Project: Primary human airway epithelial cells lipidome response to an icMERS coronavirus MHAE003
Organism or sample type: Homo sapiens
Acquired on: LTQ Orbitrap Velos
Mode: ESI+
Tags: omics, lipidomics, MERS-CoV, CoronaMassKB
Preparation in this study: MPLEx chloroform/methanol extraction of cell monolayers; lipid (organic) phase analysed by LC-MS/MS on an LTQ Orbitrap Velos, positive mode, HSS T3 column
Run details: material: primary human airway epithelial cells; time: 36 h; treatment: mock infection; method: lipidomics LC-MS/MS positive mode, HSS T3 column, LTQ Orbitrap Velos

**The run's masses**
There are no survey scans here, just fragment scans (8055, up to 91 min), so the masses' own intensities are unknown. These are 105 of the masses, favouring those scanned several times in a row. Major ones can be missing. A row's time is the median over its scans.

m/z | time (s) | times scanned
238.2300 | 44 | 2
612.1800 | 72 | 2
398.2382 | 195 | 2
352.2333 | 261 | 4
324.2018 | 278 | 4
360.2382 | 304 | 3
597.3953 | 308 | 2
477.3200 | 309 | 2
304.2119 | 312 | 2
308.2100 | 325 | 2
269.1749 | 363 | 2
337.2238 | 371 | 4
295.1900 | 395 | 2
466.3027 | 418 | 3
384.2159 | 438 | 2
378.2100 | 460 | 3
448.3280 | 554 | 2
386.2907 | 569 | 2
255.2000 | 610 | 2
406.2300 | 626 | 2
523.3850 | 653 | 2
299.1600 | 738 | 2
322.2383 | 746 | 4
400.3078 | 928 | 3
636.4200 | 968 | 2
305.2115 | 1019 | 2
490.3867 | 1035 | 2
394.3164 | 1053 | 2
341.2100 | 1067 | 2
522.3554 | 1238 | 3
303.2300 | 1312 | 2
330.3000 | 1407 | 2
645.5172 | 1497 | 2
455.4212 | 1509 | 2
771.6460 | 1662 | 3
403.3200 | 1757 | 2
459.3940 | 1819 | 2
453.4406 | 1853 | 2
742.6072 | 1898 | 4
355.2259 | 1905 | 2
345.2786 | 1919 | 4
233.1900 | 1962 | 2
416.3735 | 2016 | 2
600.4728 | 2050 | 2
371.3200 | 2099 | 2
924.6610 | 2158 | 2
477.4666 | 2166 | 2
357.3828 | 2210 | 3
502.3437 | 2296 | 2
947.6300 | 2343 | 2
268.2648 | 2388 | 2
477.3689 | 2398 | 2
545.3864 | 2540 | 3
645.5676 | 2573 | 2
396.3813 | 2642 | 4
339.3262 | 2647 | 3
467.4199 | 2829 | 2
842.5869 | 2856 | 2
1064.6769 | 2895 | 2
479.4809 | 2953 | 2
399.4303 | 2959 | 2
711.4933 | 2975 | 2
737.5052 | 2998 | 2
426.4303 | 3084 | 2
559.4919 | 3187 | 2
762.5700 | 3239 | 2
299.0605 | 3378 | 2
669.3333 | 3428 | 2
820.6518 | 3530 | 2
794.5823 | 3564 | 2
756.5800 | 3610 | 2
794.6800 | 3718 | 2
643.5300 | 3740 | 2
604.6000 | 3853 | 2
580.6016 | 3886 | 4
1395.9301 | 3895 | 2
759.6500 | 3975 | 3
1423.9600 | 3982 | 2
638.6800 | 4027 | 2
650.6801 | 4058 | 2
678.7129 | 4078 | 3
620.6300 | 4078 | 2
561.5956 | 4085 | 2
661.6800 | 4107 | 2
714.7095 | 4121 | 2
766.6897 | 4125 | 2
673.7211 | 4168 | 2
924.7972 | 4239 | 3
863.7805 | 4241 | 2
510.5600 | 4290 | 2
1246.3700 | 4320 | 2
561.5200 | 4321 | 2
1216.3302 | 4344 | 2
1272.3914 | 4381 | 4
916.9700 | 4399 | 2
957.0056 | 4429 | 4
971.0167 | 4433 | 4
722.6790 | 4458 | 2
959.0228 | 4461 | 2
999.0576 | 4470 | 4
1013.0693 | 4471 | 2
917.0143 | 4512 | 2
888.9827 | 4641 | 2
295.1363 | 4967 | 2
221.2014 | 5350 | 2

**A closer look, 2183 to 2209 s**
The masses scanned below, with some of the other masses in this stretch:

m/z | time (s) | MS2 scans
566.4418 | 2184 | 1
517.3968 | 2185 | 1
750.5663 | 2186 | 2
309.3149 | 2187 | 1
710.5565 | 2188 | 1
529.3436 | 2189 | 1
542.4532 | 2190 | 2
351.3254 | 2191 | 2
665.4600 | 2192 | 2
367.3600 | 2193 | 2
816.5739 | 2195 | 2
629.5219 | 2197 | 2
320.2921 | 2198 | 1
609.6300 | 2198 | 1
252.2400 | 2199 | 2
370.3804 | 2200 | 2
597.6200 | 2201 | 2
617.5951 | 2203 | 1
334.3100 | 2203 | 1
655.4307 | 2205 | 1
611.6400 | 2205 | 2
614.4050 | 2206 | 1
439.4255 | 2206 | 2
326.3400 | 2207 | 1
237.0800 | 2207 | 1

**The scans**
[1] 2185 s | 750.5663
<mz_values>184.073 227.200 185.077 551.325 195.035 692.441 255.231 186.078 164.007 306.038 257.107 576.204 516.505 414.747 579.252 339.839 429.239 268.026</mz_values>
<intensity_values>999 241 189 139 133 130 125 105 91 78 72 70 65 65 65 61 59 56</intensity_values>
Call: A weak lead: PS O-34:0, C40H80NO9P, [M+H]+. Estimated probability 0.51.
Assigned peaks:
- m/z 184.073 C5H15NO4P+
- m/z 227.200 C14H27O2+
- m/z 255.231 C16H31O2+

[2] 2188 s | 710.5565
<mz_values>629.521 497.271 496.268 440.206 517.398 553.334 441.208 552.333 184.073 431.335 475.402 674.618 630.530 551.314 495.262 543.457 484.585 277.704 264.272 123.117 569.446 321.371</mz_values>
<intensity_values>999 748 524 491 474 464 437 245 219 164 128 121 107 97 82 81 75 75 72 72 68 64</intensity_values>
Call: Tentative composition C41H76NO8+.

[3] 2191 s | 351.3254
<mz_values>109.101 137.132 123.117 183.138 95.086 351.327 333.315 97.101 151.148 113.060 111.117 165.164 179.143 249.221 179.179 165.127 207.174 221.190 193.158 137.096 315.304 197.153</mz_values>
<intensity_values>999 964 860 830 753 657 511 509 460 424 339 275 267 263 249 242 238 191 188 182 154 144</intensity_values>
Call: Ion formula C23H43O2+; adduct and structure open. Estimated probability 0.98.
Assigned peaks:
- m/z 95.086 C7H11+
- m/z 97.101 C7H13+
- m/z 109.101 C8H13+
- m/z 111.117 C8H15+
- m/z 113.060 C6H9O2+
- m/z 123.117 C9H15+
- m/z 137.096 C9H13O+
- m/z 137.132 C10H17+
- m/z 151.148 C11H19+
- m/z 165.127 C11H17O+
- m/z 165.164 C12H21+
- m/z 179.143 C12H19O+
- m/z 179.179 C13H23+
- m/z 183.138 C11H19O2+
- m/z 193.158 C13H21O+
- m/z 197.153 C12H21O2+
- m/z 207.174 C14H23O+
- m/z 221.190 C15H25O+
- m/z 249.221 C17H29O+
- m/z 315.304 C23H39+ (loss of 2 H2O)
- m/z 333.315 C23H41O+ (loss of H2O)
- m/z 351.327 precursor

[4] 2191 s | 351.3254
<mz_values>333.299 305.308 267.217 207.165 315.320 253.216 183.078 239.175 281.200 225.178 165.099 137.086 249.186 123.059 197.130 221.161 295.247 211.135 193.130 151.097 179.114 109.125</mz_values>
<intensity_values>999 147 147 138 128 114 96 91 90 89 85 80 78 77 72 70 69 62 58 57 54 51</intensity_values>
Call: Ion formula C23H43O2+; adduct and structure open. This scan alone may not settle the call. Some main peaks are unassigned, so the spectrum may be mixed.

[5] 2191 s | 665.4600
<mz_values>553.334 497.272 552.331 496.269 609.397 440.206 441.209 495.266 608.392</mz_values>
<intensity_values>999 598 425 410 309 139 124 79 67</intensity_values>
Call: Tentative composition C42H64O4P+. What was isolated is the M+2 isotope of that ion.

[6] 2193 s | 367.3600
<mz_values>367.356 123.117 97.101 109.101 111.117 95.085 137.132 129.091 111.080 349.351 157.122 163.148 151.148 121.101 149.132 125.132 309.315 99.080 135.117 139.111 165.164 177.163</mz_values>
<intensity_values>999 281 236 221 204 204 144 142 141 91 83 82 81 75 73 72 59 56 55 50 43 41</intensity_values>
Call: Losses from the precursor: H2O to 349.351. By mass alone: 165.164 C12H21+, 163.148 C12H19+, 151.148 C11H19+, 149.132 C11H17+, 137.132 C10H17+, 135.117 C10H15+, 125.132 C9H17+, 123.117 C9H15+, 121.101 C9H13+, 111.117 C8H15+, 109.101 C8H13+, 97.101 C7H13+, 95.085 C7H11+. No confident formula. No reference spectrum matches.

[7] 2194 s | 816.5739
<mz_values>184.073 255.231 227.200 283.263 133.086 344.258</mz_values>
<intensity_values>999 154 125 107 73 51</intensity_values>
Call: A weak lead: PS 38:2, C44H82NO10P, [M+H]+. Estimated probability 0.65.
Assigned peaks:
- m/z 184.073 C5H15NO4P+
- m/z 227.200 C14H27O2+
- m/z 255.231 C16H31O2+
- m/z 283.263 C18H35O2+
- m/z 344.258 C22H34NO2+

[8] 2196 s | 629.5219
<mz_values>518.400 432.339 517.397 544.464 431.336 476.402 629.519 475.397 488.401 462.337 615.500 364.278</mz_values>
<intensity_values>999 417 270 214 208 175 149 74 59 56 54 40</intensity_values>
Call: Reads as inorganic or metal-containing ion. This scan alone may not settle the call. Estimated probability 0.78.

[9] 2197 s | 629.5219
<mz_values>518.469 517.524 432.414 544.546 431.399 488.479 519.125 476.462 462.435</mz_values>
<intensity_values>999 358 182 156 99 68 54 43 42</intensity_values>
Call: Reads as inorganic or metal-containing ion. This scan alone may not settle the call. Estimated probability 0.78.

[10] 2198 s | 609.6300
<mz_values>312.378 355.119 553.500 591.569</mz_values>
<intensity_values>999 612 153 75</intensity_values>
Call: Reads as siloxane background ion. This scan alone may not settle the call. Estimated probability 0.93.

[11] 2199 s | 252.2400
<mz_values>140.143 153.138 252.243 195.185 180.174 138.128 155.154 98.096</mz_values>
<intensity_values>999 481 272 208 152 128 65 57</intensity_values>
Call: No confident formula. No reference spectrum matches.

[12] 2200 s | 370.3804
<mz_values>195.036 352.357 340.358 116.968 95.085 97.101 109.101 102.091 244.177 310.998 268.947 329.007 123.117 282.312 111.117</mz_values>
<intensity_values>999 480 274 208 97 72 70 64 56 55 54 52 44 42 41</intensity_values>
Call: By mass alone: 109.101 C8H13+, 97.101 C7H13+, 95.085 C7H11+. No confident formula. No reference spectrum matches.

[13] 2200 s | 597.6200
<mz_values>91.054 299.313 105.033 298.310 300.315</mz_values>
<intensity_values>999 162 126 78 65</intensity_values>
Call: By mass alone: 91.054 C7H7+. Possible markers: 91.054 (benzyl or tropylium). Candidate ion formulas, none certain: C39H81O3+ 0.28. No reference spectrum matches.

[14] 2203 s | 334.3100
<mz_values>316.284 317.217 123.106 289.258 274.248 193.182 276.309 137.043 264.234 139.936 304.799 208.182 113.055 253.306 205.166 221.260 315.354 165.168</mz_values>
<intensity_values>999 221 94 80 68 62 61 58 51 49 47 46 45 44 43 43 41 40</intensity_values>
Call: Tentative composition C22H40NO+.

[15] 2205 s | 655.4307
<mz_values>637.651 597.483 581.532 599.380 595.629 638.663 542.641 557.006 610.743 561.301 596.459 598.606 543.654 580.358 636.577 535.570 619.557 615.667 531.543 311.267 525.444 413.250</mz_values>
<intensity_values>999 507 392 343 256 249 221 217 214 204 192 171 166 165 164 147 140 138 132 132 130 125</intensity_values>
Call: Tentative composition C38H59N2O7+. Another ion of the same compound would help confirm this.

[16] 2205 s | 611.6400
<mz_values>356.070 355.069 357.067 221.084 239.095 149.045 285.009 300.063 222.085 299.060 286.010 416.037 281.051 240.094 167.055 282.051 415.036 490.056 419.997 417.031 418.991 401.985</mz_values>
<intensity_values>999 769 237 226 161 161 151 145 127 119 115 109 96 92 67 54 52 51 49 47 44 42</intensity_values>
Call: Reads as siloxane background ion. Estimated probability 0.95.

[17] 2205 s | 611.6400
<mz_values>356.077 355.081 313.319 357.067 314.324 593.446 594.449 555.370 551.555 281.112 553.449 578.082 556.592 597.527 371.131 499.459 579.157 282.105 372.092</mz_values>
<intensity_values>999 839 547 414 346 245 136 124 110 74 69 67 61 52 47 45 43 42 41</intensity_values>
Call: Reads as siloxane background ion. This scan alone may not settle the call. Estimated probability 0.93.

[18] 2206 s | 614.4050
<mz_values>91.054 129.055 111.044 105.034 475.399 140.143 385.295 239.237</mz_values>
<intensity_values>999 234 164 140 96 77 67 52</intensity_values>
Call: Likely formula C36H52O7 ([M+NH4]+, ion C36H56NO7+). Estimated probability 0.86.
Assigned peaks:
- m/z 91.054 C7H7+
- m/z 105.034 C7H5O+
- m/z 111.044 C6H7O2+
- m/z 129.055 C6H9O3+
- m/z 239.237 C16H31O+
- m/z 385.295 C22H41O5+
Chance of each structure for C36H52O7 [M+NH4]+:
- CCCCCCCCCCCCCCCC(=O)OCC(O)C1OC(c2ccccc2)OC2COC(c3ccccc3)OC21 18%
- CC(C)CCCCCCCCCCCCC(=O)OCC(O)C1OC(c2ccccc2)OC2COC(c3ccccc3)OC21 10%
- something else 72%

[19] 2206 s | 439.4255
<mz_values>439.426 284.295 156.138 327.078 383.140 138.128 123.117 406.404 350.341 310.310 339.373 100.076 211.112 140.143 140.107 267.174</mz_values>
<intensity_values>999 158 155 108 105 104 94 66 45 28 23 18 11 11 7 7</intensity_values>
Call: Tentatively CCCCCCCCCCCCCCCCCC(=O)NC1CC(C)(C)N(O)C(C)(C)C1 or a related isomer (C27H54N2O2, [M+H]+). Estimated probability 0.63.
Assigned peaks:
- m/z 100.076 C5H10NO+
- m/z 123.117 C9H15+
- m/z 138.128 C9H16N+
- m/z 140.107 C8H14NO+
- m/z 140.143 C9H18N+
- m/z 156.138 C9H18NO+
- m/z 284.295 C18H38NO+
- m/z 310.310 C20H40NO+
- m/z 339.373 C22H47N2+
- m/z 350.341 C23H44NO+ (loss of C4H11NO)
- m/z 439.426 precursor

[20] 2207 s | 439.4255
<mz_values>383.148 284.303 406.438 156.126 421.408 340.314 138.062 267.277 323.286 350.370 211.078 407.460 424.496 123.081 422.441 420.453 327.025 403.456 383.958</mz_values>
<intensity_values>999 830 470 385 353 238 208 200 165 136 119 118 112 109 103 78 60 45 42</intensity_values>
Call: Ion formula C27H55N2O2+; adduct and structure open. This scan alone may not settle the call. Some main peaks are unassigned, so the spectrum may be mixed.

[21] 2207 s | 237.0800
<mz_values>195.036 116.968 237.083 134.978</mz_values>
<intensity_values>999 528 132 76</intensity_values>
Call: Reads as inorganic or metal-containing ion. Estimated probability 0.93.

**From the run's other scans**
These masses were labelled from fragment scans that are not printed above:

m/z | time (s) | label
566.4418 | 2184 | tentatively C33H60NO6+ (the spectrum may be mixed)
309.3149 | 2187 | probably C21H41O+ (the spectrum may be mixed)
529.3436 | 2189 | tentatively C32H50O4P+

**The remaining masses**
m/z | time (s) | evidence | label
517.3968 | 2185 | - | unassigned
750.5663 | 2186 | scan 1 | tentatively PS O-34:0, C40H80NO9P [M+H]+
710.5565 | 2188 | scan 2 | tentatively C41H76NO8+
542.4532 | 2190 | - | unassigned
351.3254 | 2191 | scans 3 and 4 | C23H43O2+
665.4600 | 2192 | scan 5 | perhaps an isotope peak of C42H64O4P+
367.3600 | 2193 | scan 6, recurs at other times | unassigned (perhaps background, or a peak's tail)
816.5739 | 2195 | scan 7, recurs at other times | tentatively PS 38:2, C44H82NO10P [M+H]+ (perhaps background, or a peak's tail)
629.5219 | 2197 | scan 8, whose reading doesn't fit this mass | unassigned
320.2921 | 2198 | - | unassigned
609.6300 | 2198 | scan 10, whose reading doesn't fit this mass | unassigned
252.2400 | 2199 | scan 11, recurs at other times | unassigned (perhaps background, or a peak's tail)
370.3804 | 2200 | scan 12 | unassigned
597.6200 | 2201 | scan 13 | unassigned
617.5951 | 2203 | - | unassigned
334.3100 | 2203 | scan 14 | tentatively C22H40NO+
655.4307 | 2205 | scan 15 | tentatively C38H59N2O7+
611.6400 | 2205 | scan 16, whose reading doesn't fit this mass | unassigned
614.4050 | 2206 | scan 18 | probably C36H52O7 [M+NH4]+
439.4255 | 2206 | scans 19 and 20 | tentatively CCCCCCCCCCCCCCCCCC(=O)NC1CC(C)(C)N(O)C(C)(C)C1 or an isomer, C27H54N2O2 [M+H]+, usually a lab contaminant
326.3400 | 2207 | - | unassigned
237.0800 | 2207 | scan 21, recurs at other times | probably an inorganic or metal-containing ion (perhaps background, or a peak's tail)